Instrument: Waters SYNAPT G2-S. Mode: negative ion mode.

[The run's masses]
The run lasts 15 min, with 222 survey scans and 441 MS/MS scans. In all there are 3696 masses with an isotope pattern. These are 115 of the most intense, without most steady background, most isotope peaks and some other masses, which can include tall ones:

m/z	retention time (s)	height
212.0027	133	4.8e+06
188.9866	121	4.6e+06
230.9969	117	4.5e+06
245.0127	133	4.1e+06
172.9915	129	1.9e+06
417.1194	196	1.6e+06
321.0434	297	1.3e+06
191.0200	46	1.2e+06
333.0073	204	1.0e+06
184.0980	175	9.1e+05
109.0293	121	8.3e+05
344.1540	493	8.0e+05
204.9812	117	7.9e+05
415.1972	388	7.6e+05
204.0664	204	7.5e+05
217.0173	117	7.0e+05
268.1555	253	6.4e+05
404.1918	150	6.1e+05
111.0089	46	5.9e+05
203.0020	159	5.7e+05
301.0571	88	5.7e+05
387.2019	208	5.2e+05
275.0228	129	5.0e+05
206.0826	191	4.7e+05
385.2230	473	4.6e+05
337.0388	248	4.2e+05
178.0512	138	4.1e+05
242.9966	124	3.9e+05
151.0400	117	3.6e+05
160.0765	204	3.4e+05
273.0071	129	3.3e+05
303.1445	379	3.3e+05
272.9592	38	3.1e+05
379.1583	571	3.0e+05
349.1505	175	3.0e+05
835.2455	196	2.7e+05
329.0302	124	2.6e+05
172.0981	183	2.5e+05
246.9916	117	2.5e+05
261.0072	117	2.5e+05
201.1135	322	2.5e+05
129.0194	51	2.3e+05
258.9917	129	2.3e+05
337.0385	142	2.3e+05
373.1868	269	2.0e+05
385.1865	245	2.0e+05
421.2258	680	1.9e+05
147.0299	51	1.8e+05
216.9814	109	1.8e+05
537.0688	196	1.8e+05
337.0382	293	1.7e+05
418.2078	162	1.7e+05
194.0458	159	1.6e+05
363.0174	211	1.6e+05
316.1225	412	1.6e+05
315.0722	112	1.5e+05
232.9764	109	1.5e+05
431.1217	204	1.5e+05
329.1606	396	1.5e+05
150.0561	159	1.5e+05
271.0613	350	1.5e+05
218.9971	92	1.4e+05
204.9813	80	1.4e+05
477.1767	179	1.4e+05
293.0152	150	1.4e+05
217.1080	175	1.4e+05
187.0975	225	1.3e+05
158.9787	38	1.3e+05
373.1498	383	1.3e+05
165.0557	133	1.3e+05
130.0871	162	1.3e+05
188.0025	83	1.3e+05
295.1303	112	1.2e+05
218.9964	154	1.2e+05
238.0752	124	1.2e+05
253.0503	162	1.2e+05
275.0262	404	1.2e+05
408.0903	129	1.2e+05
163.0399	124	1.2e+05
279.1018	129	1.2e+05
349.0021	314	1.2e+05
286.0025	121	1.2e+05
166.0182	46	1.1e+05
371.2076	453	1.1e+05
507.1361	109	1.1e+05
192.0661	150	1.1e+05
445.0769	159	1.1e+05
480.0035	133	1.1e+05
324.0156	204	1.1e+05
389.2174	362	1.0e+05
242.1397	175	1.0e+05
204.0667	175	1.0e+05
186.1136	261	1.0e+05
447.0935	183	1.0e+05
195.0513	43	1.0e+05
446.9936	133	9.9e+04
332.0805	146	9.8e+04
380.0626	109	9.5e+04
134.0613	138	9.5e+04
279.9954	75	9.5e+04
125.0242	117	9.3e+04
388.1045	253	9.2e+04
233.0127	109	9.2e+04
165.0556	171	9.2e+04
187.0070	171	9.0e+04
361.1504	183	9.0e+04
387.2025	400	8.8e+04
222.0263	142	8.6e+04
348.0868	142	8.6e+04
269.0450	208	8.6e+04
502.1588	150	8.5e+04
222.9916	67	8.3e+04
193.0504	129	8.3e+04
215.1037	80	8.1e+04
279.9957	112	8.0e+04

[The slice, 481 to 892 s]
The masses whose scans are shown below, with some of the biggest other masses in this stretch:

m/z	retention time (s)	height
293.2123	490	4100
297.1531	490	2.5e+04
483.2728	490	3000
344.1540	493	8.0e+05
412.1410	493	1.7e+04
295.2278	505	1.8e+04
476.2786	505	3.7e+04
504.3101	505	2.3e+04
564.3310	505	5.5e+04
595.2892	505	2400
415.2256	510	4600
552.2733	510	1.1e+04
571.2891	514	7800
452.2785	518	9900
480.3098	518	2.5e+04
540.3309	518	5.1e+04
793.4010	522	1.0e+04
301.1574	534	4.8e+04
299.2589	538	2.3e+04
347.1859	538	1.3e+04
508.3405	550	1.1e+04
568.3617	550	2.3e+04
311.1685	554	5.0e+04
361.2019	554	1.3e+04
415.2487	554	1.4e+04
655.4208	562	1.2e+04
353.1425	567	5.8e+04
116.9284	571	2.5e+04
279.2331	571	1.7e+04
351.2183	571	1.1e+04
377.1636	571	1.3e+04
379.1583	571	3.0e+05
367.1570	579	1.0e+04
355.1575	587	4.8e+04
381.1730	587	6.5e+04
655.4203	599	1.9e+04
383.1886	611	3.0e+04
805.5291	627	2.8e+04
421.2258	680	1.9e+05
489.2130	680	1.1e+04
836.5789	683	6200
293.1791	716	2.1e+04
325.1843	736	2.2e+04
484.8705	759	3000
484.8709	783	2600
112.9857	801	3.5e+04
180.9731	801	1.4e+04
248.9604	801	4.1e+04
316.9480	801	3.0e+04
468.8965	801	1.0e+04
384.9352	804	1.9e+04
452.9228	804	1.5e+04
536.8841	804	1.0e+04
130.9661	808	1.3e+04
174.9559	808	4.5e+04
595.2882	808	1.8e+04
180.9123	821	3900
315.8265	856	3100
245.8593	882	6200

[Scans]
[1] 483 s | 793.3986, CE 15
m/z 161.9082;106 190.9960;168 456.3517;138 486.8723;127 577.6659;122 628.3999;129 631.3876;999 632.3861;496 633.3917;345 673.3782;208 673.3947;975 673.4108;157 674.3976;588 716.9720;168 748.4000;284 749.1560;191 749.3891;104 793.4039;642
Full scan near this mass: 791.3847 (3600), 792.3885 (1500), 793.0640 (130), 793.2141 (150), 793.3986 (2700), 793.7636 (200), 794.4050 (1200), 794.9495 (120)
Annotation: [M-H]- of C41H62O15; a weak lead is Betavulgaroside IV, CC1(C)CCC2(C(=O)O)CCC3(C)C(=CCC4C5(C)CCC(OC6OC(C(=O)O)C(O)C(OC(OCC(=O)O)C(O)C(=O)O)C6O)C(C)(C)C5CCC43C)C2C1 or something close to it. This scan alone may not settle the call. Estimated probability 0.60.
Peak assignments: 673.3782: C34H57O13- | 673.3947: C38H57O10- | 793.4039: precursor

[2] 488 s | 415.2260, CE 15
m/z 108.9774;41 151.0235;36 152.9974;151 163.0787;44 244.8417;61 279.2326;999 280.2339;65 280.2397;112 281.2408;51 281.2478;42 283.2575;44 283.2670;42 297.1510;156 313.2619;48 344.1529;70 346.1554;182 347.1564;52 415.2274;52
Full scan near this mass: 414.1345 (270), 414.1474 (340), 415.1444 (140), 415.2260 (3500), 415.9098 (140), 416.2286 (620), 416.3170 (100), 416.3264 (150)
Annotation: Ion formula probably C21H36O6P-. Estimated probability 0.57.
Peak assignments: 152.9974: C3H6O5P- | 279.2326: C18H31O2- | 281.2478: C18H33O2- | 283.2670: C18H35O2- | 297.1510: C19H21O3- | 415.2274: precursor
Chance of each structure for C21H37O6P [M-H]-: CPA(18:2(9Z,12Z)/0:0), CCCCCC=CCC=CCCCCCCCC(=O)OCC1COP(=O)(O)O1 (0.18) | not listed (0.82)

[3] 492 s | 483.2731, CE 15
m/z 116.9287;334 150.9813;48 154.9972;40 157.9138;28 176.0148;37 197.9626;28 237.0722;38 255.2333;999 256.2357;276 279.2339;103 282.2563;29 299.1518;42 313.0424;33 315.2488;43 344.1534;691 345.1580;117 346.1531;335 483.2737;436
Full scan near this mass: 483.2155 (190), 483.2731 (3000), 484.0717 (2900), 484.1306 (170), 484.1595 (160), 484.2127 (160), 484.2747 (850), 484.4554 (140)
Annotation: The ion is C22H44O9P-. Much of the strong signal is not assigned to this ion.

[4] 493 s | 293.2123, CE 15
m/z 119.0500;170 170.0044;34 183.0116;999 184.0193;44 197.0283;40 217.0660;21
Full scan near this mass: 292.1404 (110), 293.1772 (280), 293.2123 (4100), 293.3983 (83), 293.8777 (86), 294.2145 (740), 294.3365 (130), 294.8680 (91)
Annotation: Ion formula probably C18H29O3-. This scan alone may not settle the call. Much of the strong signal is not assigned to this ion.

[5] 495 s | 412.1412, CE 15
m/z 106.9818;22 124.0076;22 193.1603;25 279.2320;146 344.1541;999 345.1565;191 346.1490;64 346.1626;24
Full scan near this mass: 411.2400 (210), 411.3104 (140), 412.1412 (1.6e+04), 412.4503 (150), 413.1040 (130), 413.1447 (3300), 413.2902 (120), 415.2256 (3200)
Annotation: Likely formula C16H27NO5S ([M-H+HCOONa]-, ion C17H27NNaO7S-). This ion alone may not settle the call. Estimated probability 0.91.

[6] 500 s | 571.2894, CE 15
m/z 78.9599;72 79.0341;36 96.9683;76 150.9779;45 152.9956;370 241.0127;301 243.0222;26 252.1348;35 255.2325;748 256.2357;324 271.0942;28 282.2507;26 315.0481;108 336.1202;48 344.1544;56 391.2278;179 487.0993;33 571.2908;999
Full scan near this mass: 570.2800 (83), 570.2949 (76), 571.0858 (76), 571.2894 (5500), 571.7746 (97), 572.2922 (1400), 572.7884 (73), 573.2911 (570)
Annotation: Fragments are those of a lysophosphatidylinositol. Mass fits LPI 16:0, C25H49O12P, as [M-H]-.
Peak assignments: 78.9599: O3P- | 96.9683: H2O4P- | 152.9956: C3H6O5P- | 255.2325: C16H31O2- | 315.0481: C9H16O10P- | 391.2278: C19H36O6P- | 571.2908: precursor

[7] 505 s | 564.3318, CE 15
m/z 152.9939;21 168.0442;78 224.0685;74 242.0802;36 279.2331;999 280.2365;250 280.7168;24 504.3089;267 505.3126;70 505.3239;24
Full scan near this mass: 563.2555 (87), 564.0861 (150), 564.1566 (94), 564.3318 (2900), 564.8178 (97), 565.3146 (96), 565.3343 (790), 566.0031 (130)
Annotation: LPC 18:2, C26H50NO7P, [M+HCOO]-; lysophosphatidylcholine by its class-specific fragments. Double-bond position and branching are not determined.
Peak assignments: 224.0685: C7H15NO5P- | 279.2331: C18H31O2- | 504.3089: C25H47NO7P-

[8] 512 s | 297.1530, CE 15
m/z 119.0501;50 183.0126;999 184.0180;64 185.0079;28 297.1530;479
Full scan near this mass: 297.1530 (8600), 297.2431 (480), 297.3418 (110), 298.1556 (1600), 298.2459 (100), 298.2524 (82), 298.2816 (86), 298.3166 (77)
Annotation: Likely formula C16H26O3S ([M-H]-, ion C16H25O3S-). Estimated probability 0.98. Class: Benzene and substituted derivatives.
Peak assignments: 119.0501: C8H7O- | 183.0126: C8H7O3S- | 297.1530: precursor
Chance of each structure for C16H26O3S [M-H]-: 4-decan-3-ylbenzenesulfonic acid, CCCCCCCC(CC)c1ccc(S(=O)(=O)O)cc1 (0.19) | 4-decan-2-ylbenzenesulfonic acid, CCCCCCCCC(C)c1ccc(S(=O)(=O)O)cc1 (0.07) | 4-decylbenzenesulfonic acid, CCCCCCCCCCc1ccc(S(=O)(=O)O)cc1 (0.05) | 4-decan-5-ylbenzenesulfonic acid, CCCCCC(CCCC)c1ccc(S(=O)(=O)O)cc1 (0.04) | C10-LAS, CCCCCCC(CCC)c1ccc(S(=O)(=O)O)cc1 (0.04) | not listed (0.61)

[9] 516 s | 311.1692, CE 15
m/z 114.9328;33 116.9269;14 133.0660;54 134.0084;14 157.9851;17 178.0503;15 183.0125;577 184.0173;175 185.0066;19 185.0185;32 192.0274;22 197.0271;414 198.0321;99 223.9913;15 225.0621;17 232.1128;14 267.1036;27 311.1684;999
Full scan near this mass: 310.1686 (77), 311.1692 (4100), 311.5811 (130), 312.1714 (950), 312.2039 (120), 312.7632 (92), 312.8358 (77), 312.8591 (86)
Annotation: Ion formula probably C17H27O3S-. The call may need more than this one scan. Estimated probability 0.61.
Peak assignments: 133.0660: C9H9O- | 183.0125: C8H7O3S- | 197.0271: C9H9O3S- | 311.1684: precursor
Chance of each structure for C17H28O3S [M-H]-: 4-undecan-3-ylbenzenesulfonic acid, CCCCCCCCC(CC)c1ccc(S(=O)(=O)O)cc1 (0.11) | not listed (0.89)

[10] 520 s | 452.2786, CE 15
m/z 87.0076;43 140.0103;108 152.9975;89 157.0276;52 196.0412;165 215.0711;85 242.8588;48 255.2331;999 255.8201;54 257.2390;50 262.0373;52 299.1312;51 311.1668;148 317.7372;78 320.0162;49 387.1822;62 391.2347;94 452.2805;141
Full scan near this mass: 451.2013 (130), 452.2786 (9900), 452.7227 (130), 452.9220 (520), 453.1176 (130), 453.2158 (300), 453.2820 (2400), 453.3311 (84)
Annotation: lysophosphatidylethanolamine; LPE 16:0; C21H44NO7P; [M-H]-.
Peak assignments: 87.0076: C3H3O3- | 157.0276: C3H10O5P- | 255.2331: C16H31O2- | 452.2805: precursor

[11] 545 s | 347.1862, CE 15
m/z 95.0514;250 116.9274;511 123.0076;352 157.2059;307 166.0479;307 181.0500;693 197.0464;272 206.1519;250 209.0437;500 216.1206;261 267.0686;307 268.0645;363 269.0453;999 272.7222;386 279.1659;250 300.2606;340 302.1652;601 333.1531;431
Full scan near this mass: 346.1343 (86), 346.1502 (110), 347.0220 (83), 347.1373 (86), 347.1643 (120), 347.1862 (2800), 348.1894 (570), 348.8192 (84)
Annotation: Ion formula probably C20H27O5-. Much of the strong signal is not assigned to this ion.

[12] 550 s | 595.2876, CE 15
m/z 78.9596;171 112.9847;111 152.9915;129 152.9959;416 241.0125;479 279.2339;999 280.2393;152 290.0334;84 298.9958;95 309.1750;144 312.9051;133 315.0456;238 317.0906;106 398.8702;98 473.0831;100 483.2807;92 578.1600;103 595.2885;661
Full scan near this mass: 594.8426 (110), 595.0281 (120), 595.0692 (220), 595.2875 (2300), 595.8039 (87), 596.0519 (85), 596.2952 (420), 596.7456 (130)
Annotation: [M-H]- of LPI 18:2, C27H49O12P (rule-based lipid annotation). The chain is known only by its carbons and double bonds.
Peak assignments: 78.9596: O3P- | 152.9959: C3H6O5P- | 279.2339: C18H31O2- | 298.9958: C11H8O8P- | 317.0906: C13H17O9- | 595.2885: precursor

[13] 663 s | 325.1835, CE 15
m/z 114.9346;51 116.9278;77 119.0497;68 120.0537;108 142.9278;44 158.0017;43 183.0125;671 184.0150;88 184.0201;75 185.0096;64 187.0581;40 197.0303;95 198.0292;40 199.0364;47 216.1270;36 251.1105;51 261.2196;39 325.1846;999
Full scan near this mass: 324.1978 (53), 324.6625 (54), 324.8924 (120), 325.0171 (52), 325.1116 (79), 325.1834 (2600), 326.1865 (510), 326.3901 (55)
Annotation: Likely formula C18H30O3S ([M-H]-, ion C18H29O3S-). Estimated probability 0.97.
Peak assignments: 119.0497: C8H7O- | 183.0125: C8H7O3S- | 251.1105: C14H19O2S- | 325.1846: precursor
Chance of each structure for C18H30O3S [M-H]-: Dodecylbenzenesulfonic acid, CCCCCCCCCCCCc1ccc(S(=O)(=O)O)cc1 (0.06) | 4-dodecan-3-ylbenzenesulfonic acid, CCCCCCCCCC(CC)c1ccc(S(=O)(=O)O)cc1 (0.04) | not listed (0.90)

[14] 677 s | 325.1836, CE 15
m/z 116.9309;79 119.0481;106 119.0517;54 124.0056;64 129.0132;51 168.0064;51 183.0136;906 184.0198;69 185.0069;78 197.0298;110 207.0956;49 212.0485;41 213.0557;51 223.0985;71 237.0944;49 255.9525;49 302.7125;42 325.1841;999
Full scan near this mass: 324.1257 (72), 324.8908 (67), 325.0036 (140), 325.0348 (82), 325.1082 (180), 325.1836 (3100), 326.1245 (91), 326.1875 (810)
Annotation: Likely formula C18H30O3S ([M-H]-, ion C18H29O3S-). This scan alone may not settle the call. Estimated probability 0.92.
Peak assignments: 119.0517: C8H7O- | 183.0136: C8H7O3S- | 237.0944: C13H17O2S- | 325.1841: precursor
Chance of each structure for C18H30O3S [M-H]-: Dodecylbenzenesulfonic acid, CCCCCCCCCCCCc1ccc(S(=O)(=O)O)cc1 (0.08) | 4-dodecan-3-ylbenzenesulfonic acid, CCCCCCCCCC(CC)c1ccc(S(=O)(=O)O)cc1 (0.05) | 2-dodecylbenzenesulfonic acid, CCCCCCCCCCCCc1ccccc1S(=O)(=O)O (0.04) | not listed (0.83)

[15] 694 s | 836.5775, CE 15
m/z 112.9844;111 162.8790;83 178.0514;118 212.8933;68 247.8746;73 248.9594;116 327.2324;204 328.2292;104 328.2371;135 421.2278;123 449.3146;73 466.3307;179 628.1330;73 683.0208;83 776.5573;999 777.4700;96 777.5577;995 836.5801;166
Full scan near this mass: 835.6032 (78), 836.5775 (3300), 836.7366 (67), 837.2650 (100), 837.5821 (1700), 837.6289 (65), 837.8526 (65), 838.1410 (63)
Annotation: A weak lead: PE O-40:6, C45H80NO7P, [M+CH3COO]-. This scan alone may not settle the call. Estimated probability 0.67.
Peak assignments: 178.0514: C9H8NO3- | 328.2292: C21H30NO2- | 776.5573: C45H79NO7P- | 836.5801: precursor

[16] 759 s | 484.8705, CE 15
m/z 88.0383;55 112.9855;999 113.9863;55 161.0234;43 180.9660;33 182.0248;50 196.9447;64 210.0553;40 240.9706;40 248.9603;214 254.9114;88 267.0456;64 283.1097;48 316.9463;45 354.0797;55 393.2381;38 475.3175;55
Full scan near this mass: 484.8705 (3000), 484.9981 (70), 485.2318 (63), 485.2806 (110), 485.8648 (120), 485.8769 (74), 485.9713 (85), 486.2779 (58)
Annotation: Reads as salt cluster ion (C7H7O14Na4K2-). Estimated probability 0.78.

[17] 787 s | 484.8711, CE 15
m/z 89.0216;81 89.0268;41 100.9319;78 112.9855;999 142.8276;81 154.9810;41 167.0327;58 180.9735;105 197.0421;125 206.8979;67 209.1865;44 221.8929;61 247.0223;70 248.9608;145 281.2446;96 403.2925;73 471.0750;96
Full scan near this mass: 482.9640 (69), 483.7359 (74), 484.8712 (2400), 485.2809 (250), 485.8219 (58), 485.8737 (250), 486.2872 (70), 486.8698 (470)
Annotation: Reads as salt cluster ion (C7H7O14Na4K2-). Estimated probability 0.78.

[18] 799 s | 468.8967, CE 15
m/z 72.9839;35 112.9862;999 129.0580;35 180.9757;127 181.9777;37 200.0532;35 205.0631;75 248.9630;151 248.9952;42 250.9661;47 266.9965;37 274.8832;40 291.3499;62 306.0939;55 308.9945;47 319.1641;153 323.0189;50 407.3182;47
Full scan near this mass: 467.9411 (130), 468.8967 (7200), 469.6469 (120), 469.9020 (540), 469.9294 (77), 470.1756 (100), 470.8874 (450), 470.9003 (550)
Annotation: Reads as salt cluster ion (C7H3O10F6Na3K-). Estimated probability 0.67.

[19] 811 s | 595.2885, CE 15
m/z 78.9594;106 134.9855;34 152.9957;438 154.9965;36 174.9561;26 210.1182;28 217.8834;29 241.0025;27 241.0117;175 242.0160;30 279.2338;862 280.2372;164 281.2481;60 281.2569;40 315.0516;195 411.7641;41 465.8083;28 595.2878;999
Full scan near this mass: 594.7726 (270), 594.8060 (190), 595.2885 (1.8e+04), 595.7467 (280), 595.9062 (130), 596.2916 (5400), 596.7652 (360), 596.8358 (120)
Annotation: [M-H]- of LPI 18:2, C27H49O12P (rule-based lipid annotation).
Peak assignments: 78.9594: O3P- | 152.9957: C3H6O5P- | 241.0117: C6H10O8P- | 279.2338: C18H31O2- | 281.2481: C18H33O2- | 595.2878: precursor

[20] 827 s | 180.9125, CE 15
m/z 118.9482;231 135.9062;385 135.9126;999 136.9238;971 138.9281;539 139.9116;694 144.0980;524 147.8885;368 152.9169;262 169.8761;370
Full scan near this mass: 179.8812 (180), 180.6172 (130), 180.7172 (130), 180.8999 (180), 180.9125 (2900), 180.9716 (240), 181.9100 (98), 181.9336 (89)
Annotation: Reads as inorganic or metal-containing ion. This scan alone may not settle the call. Estimated probability 0.78.

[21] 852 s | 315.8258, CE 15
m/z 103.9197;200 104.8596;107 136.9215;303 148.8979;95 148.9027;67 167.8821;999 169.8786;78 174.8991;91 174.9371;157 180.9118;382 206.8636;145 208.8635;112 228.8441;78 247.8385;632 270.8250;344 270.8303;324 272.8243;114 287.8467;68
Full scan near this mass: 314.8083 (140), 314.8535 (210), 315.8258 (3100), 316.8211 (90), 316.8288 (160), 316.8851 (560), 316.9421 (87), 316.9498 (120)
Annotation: Reads as inorganic or metal-containing ion. This scan alone may not settle the call. Estimated probability 0.78.

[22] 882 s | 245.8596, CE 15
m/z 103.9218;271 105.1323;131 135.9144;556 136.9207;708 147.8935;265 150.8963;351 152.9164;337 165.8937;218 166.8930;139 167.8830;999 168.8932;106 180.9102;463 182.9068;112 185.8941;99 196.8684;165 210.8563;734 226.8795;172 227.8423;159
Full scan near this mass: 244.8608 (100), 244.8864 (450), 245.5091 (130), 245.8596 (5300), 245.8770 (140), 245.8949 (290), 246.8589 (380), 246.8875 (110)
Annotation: Reads as inorganic or metal-containing ion. This scan alone may not settle the call. Estimated probability 0.78.

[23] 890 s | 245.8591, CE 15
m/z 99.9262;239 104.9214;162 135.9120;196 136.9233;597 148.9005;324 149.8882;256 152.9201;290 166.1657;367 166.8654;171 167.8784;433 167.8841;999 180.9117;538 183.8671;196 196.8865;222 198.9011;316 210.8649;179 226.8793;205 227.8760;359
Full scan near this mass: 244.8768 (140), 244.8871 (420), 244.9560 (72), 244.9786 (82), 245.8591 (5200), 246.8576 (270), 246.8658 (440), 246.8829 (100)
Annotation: Reads as inorganic or metal-containing ion. This scan alone may not settle the call. Estimated probability 0.78.

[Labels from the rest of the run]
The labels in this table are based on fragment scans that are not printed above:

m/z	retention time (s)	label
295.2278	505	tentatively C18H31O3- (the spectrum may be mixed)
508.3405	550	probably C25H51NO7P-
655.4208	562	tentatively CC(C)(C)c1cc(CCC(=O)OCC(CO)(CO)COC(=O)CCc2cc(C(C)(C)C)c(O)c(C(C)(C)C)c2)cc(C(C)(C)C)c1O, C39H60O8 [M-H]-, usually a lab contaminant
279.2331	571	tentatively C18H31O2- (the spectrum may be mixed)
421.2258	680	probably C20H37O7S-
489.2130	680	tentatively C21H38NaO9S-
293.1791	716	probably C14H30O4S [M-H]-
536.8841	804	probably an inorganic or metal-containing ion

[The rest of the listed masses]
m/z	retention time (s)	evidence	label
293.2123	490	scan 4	tentatively C18H29O3- (the spectrum may be mixed)
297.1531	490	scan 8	probably C16H26O3S [M-H]-
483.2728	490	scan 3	probably C22H44O9P- (the spectrum may be mixed)
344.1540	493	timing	probably [M-H]- of the molecule that gives 412.1410 (C16H27NO5S)
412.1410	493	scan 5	probably C16H27NO5S [M-H+HCOONa]-
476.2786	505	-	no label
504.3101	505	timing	probably an in-source fragment of the molecule that gives 564.3310 (LPC 18:2)
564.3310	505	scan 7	LPC 18:2, C26H50NO7P [M+HCOO]-
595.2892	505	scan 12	LPI 18:2, C27H49O12P [M-H]-
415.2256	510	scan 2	tentatively C21H36O6P-
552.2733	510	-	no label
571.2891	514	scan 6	LPI 16:0, C25H49O12P [M-H]-
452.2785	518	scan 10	LPE 16:0, C21H44NO7P [M-H]-
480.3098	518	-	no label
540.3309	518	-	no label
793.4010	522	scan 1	tentatively Betavulgaroside IV or an isomer, C41H62O15 [M-H]-
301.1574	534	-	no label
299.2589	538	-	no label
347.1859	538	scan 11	tentatively C20H27O5- (the spectrum may be mixed)
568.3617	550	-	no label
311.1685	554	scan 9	tentatively C17H27O3S-
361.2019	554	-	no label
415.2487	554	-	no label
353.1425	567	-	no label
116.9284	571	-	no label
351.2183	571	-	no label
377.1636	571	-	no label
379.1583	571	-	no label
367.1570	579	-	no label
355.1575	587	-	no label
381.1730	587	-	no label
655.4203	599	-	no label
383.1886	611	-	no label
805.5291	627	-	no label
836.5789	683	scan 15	tentatively PE O-40:6, C45H80NO7P [M+CH3COO]-
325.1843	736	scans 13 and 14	probably C18H30O3S [M-H]-
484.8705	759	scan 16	probably a salt cluster ion
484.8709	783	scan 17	probably a salt cluster ion
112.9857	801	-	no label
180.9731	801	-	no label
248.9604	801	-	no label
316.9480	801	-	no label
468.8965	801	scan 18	probably a salt cluster ion
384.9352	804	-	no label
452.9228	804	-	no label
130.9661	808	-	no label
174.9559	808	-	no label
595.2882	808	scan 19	LPI 18:2, C27H49O12P [M-H]-
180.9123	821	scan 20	probably an inorganic or metal-containing ion
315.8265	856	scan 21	probably an inorganic or metal-containing ion
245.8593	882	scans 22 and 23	probably an inorganic or metal-containing ion

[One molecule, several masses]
- At 493 s, 2 masses probably come from one molecule, C16H27NO5S: 412.1410 [M-H+HCOONa]- and 344.1540 [M-H]-.
- At 505 s, 2 masses probably come from one molecule, LPC 18:2 (C26H50NO7P): 564.3310 [M+HCOO]- and 504.3101 fragment.